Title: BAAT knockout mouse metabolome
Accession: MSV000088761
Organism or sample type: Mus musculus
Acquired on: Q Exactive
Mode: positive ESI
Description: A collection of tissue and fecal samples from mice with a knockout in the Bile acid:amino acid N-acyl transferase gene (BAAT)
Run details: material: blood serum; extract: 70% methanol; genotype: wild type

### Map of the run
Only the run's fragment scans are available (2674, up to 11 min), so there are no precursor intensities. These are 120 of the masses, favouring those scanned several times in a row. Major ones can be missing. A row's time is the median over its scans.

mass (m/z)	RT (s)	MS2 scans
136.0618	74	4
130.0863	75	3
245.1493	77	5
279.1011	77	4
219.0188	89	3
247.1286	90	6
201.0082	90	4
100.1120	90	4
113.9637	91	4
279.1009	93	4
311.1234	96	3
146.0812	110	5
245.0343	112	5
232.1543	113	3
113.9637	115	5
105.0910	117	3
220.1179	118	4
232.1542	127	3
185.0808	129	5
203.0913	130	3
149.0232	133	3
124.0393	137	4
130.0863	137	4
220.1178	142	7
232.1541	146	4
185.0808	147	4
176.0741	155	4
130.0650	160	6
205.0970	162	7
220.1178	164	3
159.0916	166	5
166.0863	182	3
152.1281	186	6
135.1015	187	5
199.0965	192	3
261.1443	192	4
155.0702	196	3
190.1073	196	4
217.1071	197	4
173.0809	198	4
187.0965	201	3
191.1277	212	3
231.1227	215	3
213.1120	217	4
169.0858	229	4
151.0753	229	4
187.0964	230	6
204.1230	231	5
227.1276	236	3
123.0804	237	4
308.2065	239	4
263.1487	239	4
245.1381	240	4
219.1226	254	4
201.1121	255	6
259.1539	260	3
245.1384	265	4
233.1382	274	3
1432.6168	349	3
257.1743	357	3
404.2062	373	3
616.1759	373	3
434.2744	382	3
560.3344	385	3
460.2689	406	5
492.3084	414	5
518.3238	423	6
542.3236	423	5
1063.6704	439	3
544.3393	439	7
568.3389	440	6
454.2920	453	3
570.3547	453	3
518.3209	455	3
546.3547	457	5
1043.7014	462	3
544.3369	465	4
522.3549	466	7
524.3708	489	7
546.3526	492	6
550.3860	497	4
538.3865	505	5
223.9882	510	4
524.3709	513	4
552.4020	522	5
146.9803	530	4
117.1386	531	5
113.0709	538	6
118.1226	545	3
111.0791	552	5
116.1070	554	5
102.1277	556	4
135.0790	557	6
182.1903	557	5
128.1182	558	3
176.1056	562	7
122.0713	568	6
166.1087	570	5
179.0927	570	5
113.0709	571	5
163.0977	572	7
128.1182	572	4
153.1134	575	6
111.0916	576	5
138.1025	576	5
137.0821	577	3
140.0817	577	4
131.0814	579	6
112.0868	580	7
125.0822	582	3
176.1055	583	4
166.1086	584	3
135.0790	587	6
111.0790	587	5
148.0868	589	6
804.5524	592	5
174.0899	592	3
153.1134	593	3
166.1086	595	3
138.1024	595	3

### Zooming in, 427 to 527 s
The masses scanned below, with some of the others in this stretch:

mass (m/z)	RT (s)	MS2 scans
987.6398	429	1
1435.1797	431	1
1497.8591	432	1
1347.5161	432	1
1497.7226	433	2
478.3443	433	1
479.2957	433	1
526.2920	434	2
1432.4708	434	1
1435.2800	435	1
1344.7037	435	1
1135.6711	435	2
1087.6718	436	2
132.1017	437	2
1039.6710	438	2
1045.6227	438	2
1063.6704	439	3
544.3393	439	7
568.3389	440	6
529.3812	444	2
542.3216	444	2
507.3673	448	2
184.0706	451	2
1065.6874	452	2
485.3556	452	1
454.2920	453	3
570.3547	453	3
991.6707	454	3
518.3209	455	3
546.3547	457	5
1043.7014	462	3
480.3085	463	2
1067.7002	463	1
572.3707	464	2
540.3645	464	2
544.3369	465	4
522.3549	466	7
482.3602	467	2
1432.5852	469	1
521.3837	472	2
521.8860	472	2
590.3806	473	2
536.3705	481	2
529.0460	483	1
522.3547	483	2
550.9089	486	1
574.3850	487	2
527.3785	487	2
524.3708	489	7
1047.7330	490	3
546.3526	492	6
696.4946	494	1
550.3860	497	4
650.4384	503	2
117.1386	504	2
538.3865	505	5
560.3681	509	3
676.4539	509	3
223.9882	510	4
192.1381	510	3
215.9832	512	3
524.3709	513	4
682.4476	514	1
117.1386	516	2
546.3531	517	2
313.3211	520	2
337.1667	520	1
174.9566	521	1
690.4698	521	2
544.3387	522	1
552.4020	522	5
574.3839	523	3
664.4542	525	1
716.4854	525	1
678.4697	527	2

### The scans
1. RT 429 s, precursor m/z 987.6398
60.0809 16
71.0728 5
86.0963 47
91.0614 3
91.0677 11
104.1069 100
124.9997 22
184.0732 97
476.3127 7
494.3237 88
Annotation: Ion formula probably C48H97N2O14P2+. (p = 0.88). Likely class: Glycerophospholipids.
Fragment ions: 494.3237 C24H49NO7P+; 476.3127 C24H47NO6P+; 184.0732 C5H15NO4P+; 124.9997 C2H6O4P+; 104.1069 C5H14NO+; 86.0963 C5H12N+; 60.0809 C3H10N+

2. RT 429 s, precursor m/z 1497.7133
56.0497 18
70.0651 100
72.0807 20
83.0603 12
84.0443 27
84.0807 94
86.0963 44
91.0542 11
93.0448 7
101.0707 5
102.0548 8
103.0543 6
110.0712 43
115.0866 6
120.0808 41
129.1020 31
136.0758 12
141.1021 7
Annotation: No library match. Formula: undetermined. Low-mass fragments fit 141.1021 C7H13N2O+, 136.0758 C8H10NO+, 129.1020 C6H13N2O+, 120.0808 C8H10N+, 115.0866 C5H11N2O+, 110.0712 C5H8N3+, 103.0543 C8H7+, 102.0548 C4H8NO2+, 101.0707 C4H9N2O+, 93.0448 C5H5N2+, 91.0542 C7H7+, 86.0963 C5H12N+, 84.0807 C5H10N+, 84.0443 C4H6NO+, 83.0603 C4H7N2+, 72.0807 C4H10N+, 70.0651 C4H8N+, 56.0497 C3H6N+.

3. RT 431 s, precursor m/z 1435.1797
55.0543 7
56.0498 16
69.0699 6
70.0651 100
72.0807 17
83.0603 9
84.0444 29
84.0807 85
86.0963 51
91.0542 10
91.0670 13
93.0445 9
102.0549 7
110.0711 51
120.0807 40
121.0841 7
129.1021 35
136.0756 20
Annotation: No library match. Formula: undetermined. Low-mass fragments fit 136.0756 C8H10NO+, 129.1021 C6H13N2O+, 120.0807 C8H10N+, 110.0711 C5H8N3+, 102.0549 C4H8NO2+, 93.0445 C5H5N2+, 91.0542 C7H7+, 86.0963 C5H12N+, 84.0807 C5H10N+, 84.0444 C4H6NO+, 83.0603 C4H7N2+, 72.0807 C4H10N+, 70.0651 C4H8N+, 69.0699 C5H9+, 56.0498 C3H6N+, 55.0543 C4H7+.

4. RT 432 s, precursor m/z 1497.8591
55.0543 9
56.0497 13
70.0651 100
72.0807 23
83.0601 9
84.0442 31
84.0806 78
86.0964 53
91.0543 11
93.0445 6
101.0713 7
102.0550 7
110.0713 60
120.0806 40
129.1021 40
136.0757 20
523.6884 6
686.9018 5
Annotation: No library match. Formula: undetermined. Low-mass fragments fit 136.0757 C8H10NO+, 129.1021 C6H13N2O+, 120.0806 C8H10N+, 110.0713 C5H8N3+, 102.0550 C4H8NO2+, 101.0713 C4H9N2O+, 93.0445 C5H5N2+, 91.0543 C7H7+, 86.0964 C5H12N+, 84.0806 C5H10N+, 84.0442 C4H6NO+, 83.0601 C4H7N2+, 72.0807 C4H10N+, 70.0651 C4H8N+, 56.0497 C3H6N+, 55.0543 C4H7+.

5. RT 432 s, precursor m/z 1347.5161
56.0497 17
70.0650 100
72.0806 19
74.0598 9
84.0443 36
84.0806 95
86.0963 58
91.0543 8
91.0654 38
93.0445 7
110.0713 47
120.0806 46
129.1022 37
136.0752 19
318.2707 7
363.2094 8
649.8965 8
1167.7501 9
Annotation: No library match. Formula: undetermined. Low-mass fragments fit 136.0752 C8H10NO+, 129.1022 C6H13N2O+, 120.0806 C8H10N+, 110.0713 C5H8N3+, 93.0445 C5H5N2+, 91.0543 C7H7+, 86.0963 C5H12N+, 84.0806 C5H10N+, 84.0443 C4H6NO+, 74.0598 C3H8NO+, 72.0806 C4H10N+, 70.0650 C4H8N+, 56.0497 C3H6N+.

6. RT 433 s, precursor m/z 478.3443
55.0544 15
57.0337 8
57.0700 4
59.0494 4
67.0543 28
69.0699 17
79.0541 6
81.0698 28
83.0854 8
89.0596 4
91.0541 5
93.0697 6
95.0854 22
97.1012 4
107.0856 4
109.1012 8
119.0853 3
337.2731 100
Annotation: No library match. Ranked ion formulas (unconfirmed): C28H49NO3P+, score 0.32. Low-mass fragments fit 109.1012 C8H13+, 95.0854 C7H11+, 93.0697 C7H9+, 83.0854 C6H11+, 81.0698 C6H9+, 79.0541 C6H7+, 69.0699 C5H9+, 67.0543 C5H7+, 57.0337 C3H5O+, 55.0544 C4H7+.

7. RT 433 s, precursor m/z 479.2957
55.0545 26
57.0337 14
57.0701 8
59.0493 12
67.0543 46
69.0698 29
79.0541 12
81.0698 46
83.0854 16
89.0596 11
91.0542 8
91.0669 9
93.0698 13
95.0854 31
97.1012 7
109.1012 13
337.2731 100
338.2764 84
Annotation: Ion formula C23H45NO7P+; adduct and structure open. (p = 0.97) Likely class: Glycerophospholipids. What was isolated is the M+1 isotope of that ion.

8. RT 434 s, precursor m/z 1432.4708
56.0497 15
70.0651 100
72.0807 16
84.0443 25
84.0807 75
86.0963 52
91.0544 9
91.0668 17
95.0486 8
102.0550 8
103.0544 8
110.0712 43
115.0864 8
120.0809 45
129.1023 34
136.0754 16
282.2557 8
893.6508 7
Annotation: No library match. Formula: undetermined. Low-mass fragments fit 136.0754 C8H10NO+, 129.1023 C6H13N2O+, 120.0809 C8H10N+, 115.0864 C5H11N2O+, 110.0712 C5H8N3+, 103.0544 C8H7+, 102.0550 C4H8NO2+, 95.0486 C6H7O+, 91.0544 C7H7+, 86.0963 C5H12N+, 84.0807 C5H10N+, 84.0443 C4H6NO+, 72.0807 C4H10N+, 70.0651 C4H8N+, 56.0497 C3H6N+.

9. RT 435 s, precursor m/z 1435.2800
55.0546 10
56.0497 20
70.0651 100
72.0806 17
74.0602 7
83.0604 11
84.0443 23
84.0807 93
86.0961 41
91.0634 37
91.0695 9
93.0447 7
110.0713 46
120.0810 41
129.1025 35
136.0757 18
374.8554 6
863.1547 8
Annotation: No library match. Formula: undetermined. Low-mass fragments fit 136.0757 C8H10NO+, 129.1025 C6H13N2O+, 120.0810 C8H10N+, 110.0713 C5H8N3+, 93.0447 C5H5N2+, 86.0961 C5H12N+, 84.0807 C5H10N+, 84.0443 C4H6NO+, 83.0604 C4H7N2+, 74.0602 C3H8NO+, 72.0806 C4H10N+, 70.0651 C4H8N+, 56.0497 C3H6N+, 55.0546 C4H7+.

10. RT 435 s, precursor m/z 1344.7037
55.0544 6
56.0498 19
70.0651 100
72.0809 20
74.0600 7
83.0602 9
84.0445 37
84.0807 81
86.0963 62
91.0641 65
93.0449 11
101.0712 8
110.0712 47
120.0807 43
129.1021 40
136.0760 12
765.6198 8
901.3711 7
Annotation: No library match. Formula: undetermined. Low-mass fragments fit 136.0760 C8H10NO+, 129.1021 C6H13N2O+, 120.0807 C8H10N+, 110.0712 C5H8N3+, 101.0712 C4H9N2O+, 93.0449 C5H5N2+, 86.0963 C5H12N+, 84.0807 C5H10N+, 84.0445 C4H6NO+, 83.0602 C4H7N2+, 74.0600 C3H8NO+, 72.0809 C4H10N+, 70.0651 C4H8N+, 56.0498 C3H6N+, 55.0544 C4H7+.

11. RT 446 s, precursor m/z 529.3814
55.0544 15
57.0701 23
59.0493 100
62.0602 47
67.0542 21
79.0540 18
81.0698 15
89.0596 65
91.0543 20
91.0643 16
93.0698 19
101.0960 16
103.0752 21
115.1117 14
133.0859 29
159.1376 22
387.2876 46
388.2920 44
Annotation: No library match. Formula: undetermined. Low-mass fragments fit 159.1376 C9H19O2+, 133.0859 C6H13O3+, 115.1117 C7H15O+, 103.0752 C5H11O2+, 101.0960 C6H13O+, 93.0698 C7H9+, 91.0543 C7H7+, 89.0596 C4H9O2+, 81.0698 C6H9+, 79.0540 C6H7+, 67.0542 C5H7+, 62.0602 C2H8NO+, 59.0493 C3H7O+, 57.0701 C4H9+, 55.0544 C4H7+.

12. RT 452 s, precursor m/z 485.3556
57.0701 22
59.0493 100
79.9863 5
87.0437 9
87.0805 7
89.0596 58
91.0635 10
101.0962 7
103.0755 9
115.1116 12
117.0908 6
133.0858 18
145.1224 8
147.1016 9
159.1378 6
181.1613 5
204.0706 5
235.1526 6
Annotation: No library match. Formula: undetermined. Low-mass fragments fit 159.1378 C9H19O2+, 147.1016 C7H15O3+, 145.1224 C8H17O2+, 133.0858 C6H13O3+, 117.0908 C6H13O2+, 115.1116 C7H15O+, 103.0755 C5H11O2+, 101.0962 C6H13O+, 89.0596 C4H9O2+, 87.0805 C5H11O+, 87.0437 C4H7O2+, 59.0493 C3H7O+, 57.0701 C4H9+.

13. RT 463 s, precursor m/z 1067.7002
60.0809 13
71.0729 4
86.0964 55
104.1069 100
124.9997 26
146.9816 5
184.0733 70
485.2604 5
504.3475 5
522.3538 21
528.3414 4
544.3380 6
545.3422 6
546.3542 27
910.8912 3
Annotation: Tentatively the lipid LPC 19:2 (C27H52NO7P, [2M+H]+). Another ion of the same compound would help confirm this. (p = 0.87).
Fragment ions: 504.3475 C33H46NO3+; 184.0733 C5H15NO4P+; 124.9997 C2H6O4P+; 104.1069 C5H14NO+; 86.0964 C5H12N+; 60.0809 C3H10N+

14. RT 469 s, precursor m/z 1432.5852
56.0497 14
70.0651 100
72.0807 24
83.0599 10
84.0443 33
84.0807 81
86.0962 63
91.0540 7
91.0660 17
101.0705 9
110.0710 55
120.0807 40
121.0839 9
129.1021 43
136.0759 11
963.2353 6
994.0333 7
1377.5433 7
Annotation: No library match. Formula: undetermined. Low-mass fragments fit 136.0759 C8H10NO+, 129.1021 C6H13N2O+, 120.0807 C8H10N+, 110.0710 C5H8N3+, 101.0705 C4H9N2O+, 91.0540 C7H7+, 86.0962 C5H12N+, 84.0807 C5H10N+, 84.0443 C4H6NO+, 83.0599 C4H7N2+, 72.0807 C4H10N+, 70.0651 C4H8N+, 56.0497 C3H6N+.

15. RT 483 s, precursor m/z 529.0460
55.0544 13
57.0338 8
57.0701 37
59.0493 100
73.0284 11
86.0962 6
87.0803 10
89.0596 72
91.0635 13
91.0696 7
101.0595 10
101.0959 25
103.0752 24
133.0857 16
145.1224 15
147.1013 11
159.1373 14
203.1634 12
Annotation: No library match. Formula: undetermined. Low-mass fragments fit 159.1373 C9H19O2+, 147.1013 C7H15O3+, 145.1224 C8H17O2+, 133.0857 C6H13O3+, 103.0752 C5H11O2+, 101.0959 C6H13O+, 101.0595 C5H9O2+, 89.0596 C4H9O2+, 87.0803 C5H11O+, 86.0962 C5H12N+, 73.0284 C3H5O2+, 59.0493 C3H7O+, 57.0701 C4H9+, 57.0338 C3H5O+, 55.0544 C4H7+.

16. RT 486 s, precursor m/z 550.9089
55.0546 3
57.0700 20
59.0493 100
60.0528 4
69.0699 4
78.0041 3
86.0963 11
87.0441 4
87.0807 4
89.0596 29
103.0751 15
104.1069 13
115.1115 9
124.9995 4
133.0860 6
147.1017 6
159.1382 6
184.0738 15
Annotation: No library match. Formula: undetermined. Low-mass fragments fit 159.1382 C9H19O2+, 147.1017 C7H15O3+, 133.0860 C6H13O3+, 115.1115 C7H15O+, 104.1069 C5H14NO+, 103.0751 C5H11O2+, 89.0596 C4H9O2+, 86.0963 C5H12N+, 59.0493 C3H7O+, 57.0700 C4H9+.

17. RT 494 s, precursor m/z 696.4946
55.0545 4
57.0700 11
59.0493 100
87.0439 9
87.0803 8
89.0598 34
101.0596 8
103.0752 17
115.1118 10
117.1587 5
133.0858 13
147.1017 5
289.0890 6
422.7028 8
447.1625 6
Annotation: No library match. Formula: undetermined. Low-mass fragments fit 147.1017 C7H15O3+, 133.0858 C6H13O3+, 115.1118 C7H15O+, 103.0752 C5H11O2+, 101.0596 C5H9O2+, 89.0598 C4H9O2+, 87.0803 C5H11O+, 87.0439 C4H7O2+, 59.0493 C3H7O+, 57.0700 C4H9+.

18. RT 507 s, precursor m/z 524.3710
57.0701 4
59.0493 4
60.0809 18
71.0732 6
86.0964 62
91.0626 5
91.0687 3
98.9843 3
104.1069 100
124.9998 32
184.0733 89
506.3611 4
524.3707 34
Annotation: lysophosphatidylcholine; LPC 18:0; C26H54NO7P; [M+H]+.
Fragment ions: 524.3707 precursor; 506.3611 C26H53NO6P+ loss of H2O; 184.0733 C5H15NO4P+; 124.9998 C2H6O4P+; 104.1069 C5H14NO+; 86.0964 C5H12N+; 60.0809 C3H10N+

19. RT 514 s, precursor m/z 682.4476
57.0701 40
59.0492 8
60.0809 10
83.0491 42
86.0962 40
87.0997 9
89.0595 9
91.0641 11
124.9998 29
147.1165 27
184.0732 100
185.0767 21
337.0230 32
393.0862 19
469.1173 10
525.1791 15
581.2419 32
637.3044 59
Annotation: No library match. Formula: undetermined. Low-mass fragments fit 147.1165 C11H15+, 89.0595 C4H9O2+, 86.0962 C5H12N+, 83.0491 C5H7O+, 60.0809 C3H10N+, 59.0492 C3H7O+, 57.0701 C4H9+.

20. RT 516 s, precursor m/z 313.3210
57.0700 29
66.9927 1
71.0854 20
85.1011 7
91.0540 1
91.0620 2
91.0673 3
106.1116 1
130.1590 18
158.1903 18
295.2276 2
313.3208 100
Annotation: [M+H]+ of C19H40N2O; a weak lead is 1-decyl-3-octylurea, CCCCCCCCCCNC(=O)NCCCCCCCC or something close to it. (p = 0.50). Likely class: Organic carbonic acids and derivatives.
Fragment ions: 313.3208 precursor; 158.1903 C10H24N+; 130.1590 C8H20N+; 91.0540 C7H7+; 85.1011 C6H13+; 71.0854 C5H11+; 57.0700 C4H9+

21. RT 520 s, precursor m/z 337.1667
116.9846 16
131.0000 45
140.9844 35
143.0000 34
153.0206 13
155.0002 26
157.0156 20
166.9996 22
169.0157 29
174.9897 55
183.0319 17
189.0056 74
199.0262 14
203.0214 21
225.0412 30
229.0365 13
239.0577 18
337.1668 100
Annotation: Likely metal adduct ion. (p = 0.88)

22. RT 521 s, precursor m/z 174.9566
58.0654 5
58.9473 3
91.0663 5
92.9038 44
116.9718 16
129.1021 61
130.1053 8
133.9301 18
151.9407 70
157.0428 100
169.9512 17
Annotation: Likely inorganic or metal-containing ion. (p = 0.80)

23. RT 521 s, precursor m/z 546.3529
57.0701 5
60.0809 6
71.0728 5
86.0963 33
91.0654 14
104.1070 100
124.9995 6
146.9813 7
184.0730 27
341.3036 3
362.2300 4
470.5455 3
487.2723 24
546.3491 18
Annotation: This mass peaks at the same time as that of scan 18, and the two masses fit one molecule, C26H54NO7P, as [M+H]+ there and [M+Na]+ here. That would make the ion C26H54NNaO7P+.
Fragment ions: 546.3491 precursor; 146.9813 C2H5NaO4P+; 104.1070 C5H14NO+; 86.0963 C5H12N+; 60.0809 C3H10N+; 57.0701 C4H9+

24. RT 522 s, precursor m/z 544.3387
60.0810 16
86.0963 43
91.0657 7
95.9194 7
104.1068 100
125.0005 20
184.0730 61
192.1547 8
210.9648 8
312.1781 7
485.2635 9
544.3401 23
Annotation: Tentatively the lipid LPC 20:4 (C28H50NO7P, [M+H]+). (p = 0.61).
Fragment ions: 544.3401 precursor; 184.0730 C5H15NO4P+; 125.0005 C2H6O4P+; 104.1068 C5H14NO+; 86.0963 C5H12N+; 60.0810 C3H10N+

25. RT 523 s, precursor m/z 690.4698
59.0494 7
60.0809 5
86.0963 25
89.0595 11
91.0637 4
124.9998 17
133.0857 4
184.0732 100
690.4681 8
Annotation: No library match. Ranked ion formulas (unconfirmed): C36H69NO9P+, score 0.79. If right, neutral C36H68NO9P, [M+H]+. If C36H69NO9P+: fragments: 184.0732 C5H15NO4P+, 124.9998 C2H6O4P+, 86.0963 C5H12N+, 60.0809 C3H10N+, 59.0494 C3H7O+.

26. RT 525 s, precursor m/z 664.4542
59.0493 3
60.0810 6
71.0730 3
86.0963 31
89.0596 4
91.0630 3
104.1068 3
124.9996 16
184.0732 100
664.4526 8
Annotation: Probably PC 26:1;O, C34H66NO9P, as [M+H]+. (p = 0.78).
Fragment ions: 664.4526 precursor; 184.0732 C5H15NO4P+; 124.9996 C2H6O4P+; 86.0963 C5H12N+; 60.0810 C3H10N+

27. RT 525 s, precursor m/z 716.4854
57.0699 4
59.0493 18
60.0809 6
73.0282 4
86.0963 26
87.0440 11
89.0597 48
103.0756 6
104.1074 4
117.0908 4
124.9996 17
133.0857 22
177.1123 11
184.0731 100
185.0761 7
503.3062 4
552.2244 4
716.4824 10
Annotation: Ion formula probably C38H71NO9P+. Another ion of the same compound would help confirm this. (p = 0.70).
Fragment ions: 716.4824 precursor; 184.0731 C5H15NO4P+; 124.9996 C2H6O4P+; 103.0756 C5H11O2+; 87.0440 C4H7O2+; 86.0963 C5H12N+; 60.0809 C3H10N+; 59.0493 C3H7O+; 57.0699 C4H9+

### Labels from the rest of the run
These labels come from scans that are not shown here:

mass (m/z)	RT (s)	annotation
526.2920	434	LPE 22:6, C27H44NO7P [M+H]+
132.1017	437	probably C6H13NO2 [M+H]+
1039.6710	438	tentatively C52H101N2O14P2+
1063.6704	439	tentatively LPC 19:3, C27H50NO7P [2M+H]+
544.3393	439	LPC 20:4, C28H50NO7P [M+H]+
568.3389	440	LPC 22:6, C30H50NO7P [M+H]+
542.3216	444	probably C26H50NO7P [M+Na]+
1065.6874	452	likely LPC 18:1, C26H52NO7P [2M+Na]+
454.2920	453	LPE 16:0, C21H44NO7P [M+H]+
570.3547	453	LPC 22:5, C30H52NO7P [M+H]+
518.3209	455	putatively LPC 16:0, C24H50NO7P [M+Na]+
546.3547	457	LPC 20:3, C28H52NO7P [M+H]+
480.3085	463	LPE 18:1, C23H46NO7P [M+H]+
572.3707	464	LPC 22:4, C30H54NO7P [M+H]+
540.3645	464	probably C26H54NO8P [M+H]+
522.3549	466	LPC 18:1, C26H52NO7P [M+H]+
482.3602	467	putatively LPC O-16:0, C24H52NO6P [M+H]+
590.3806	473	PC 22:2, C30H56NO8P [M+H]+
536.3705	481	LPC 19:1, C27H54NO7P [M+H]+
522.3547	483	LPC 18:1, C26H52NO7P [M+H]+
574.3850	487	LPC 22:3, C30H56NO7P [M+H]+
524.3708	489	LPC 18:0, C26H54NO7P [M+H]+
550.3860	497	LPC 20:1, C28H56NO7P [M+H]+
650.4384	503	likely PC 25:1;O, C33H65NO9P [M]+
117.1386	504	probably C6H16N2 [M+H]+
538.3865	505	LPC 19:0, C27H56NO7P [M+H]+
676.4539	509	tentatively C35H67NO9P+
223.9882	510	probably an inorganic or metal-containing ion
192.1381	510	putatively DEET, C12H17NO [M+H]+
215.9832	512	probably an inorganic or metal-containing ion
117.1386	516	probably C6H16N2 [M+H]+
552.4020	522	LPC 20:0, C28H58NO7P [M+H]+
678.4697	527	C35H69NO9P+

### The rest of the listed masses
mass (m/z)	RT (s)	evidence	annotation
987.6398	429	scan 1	tentatively C48H97N2O14P2+
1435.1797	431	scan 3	no label
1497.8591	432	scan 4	no label
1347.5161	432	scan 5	no label
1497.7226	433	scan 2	no label
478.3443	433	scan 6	no label
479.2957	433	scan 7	perhaps an isotope peak of C23H45NO7P+
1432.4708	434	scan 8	no label
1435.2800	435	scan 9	no label
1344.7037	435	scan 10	no label
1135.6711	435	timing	probably [2M+H]+ of the molecule that gives 568.3389 (LPC 22:6)
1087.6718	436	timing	probably [2M+H]+ of the molecule that gives 544.3393 (LPC 20:4)
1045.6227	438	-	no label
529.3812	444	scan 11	no label
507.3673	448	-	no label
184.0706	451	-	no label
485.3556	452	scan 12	no label
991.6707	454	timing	probably [2M+H]+ of the molecule that gives 518.3209 (putatively LPC 16:0)
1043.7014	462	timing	probably [2M+H]+ of the molecule that gives 522.3549 (LPC 18:1)
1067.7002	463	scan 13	tentatively LPC 19:2, C27H52NO7P [2M+H]+
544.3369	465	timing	probably [M+Na]+ of the molecule that gives 522.3549 (LPC 18:1)
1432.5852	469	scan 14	no label
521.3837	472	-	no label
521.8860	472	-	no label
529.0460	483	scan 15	no label
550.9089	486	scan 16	no label
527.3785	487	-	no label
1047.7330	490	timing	probably [2M+H]+ of the molecule that gives 524.3708 (LPC 18:0)
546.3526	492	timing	probably [M+Na]+ of the molecule that gives 524.3708 (LPC 18:0)
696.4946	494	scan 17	no label
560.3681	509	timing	probably [M+Na]+ of the molecule that gives 538.3865 (LPC 19:0)
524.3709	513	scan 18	LPC 18:0, C26H54NO7P [M+H]+
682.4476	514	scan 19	no label
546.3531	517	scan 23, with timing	probably [M+Na]+ of the molecule that gives 524.3709 (LPC 18:0)
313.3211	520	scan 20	tentatively 1-decyl-3-octylurea or an isomer, C19H40N2O [M+H]+, usually a lab contaminant
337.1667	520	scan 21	probably a metal adduct ion
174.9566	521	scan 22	probably an inorganic or metal-containing ion
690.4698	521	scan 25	no label
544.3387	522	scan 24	tentatively LPC 20:4, C28H50NO7P [M+H]+
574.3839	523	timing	probably [M+Na]+ of the molecule that gives 552.4020 (LPC 20:0)
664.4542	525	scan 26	likely PC 26:1;O, C34H66NO9P [M+H]+
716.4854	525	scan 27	tentatively C38H71NO9P+

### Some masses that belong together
- At 439 s, 2 masses probably come from one molecule, LPC 20:4 (C28H50NO7P): 544.3393 [M+H]+ and 1087.6718 [2M+H]+.
- At 440 s, 2 masses probably come from one molecule, LPC 22:6 (C30H50NO7P): 568.3389 [M+H]+ and 1135.6711 [2M+H]+.
- At 455 s, 2 masses probably come from one molecule, putatively LPC 16:0 (C24H50NO7P): 518.3209 [M+Na]+ and 991.6707 [2M+H]+.
- At 466 s, 3 masses probably come from one molecule, LPC 18:1 (C26H52NO7P): 522.3549 [M+H]+, 544.3369 [M+Na]+ and 1043.7014 [2M+H]+.
- At 489 s, 3 masses probably come from one molecule, LPC 18:0 (C26H54NO7P): 524.3708 [M+H]+, 546.3526 [M+Na]+ and 1047.7330 [2M+H]+.
- At 505 s, 2 masses probably come from one molecule, LPC 19:0 (C27H56NO7P): 538.3865 [M+H]+ and 560.3681 [M+Na]+.
- At 513 s, 2 masses probably come from one molecule, LPC 18:0 (C26H54NO7P): 524.3709 [M+H]+ and 546.3531 [M+Na]+.
- At 522 s, 2 masses probably come from one molecule, LPC 20:0 (C28H58NO7P): 552.4020 [M+H]+ and 574.3839 [M+Na]+.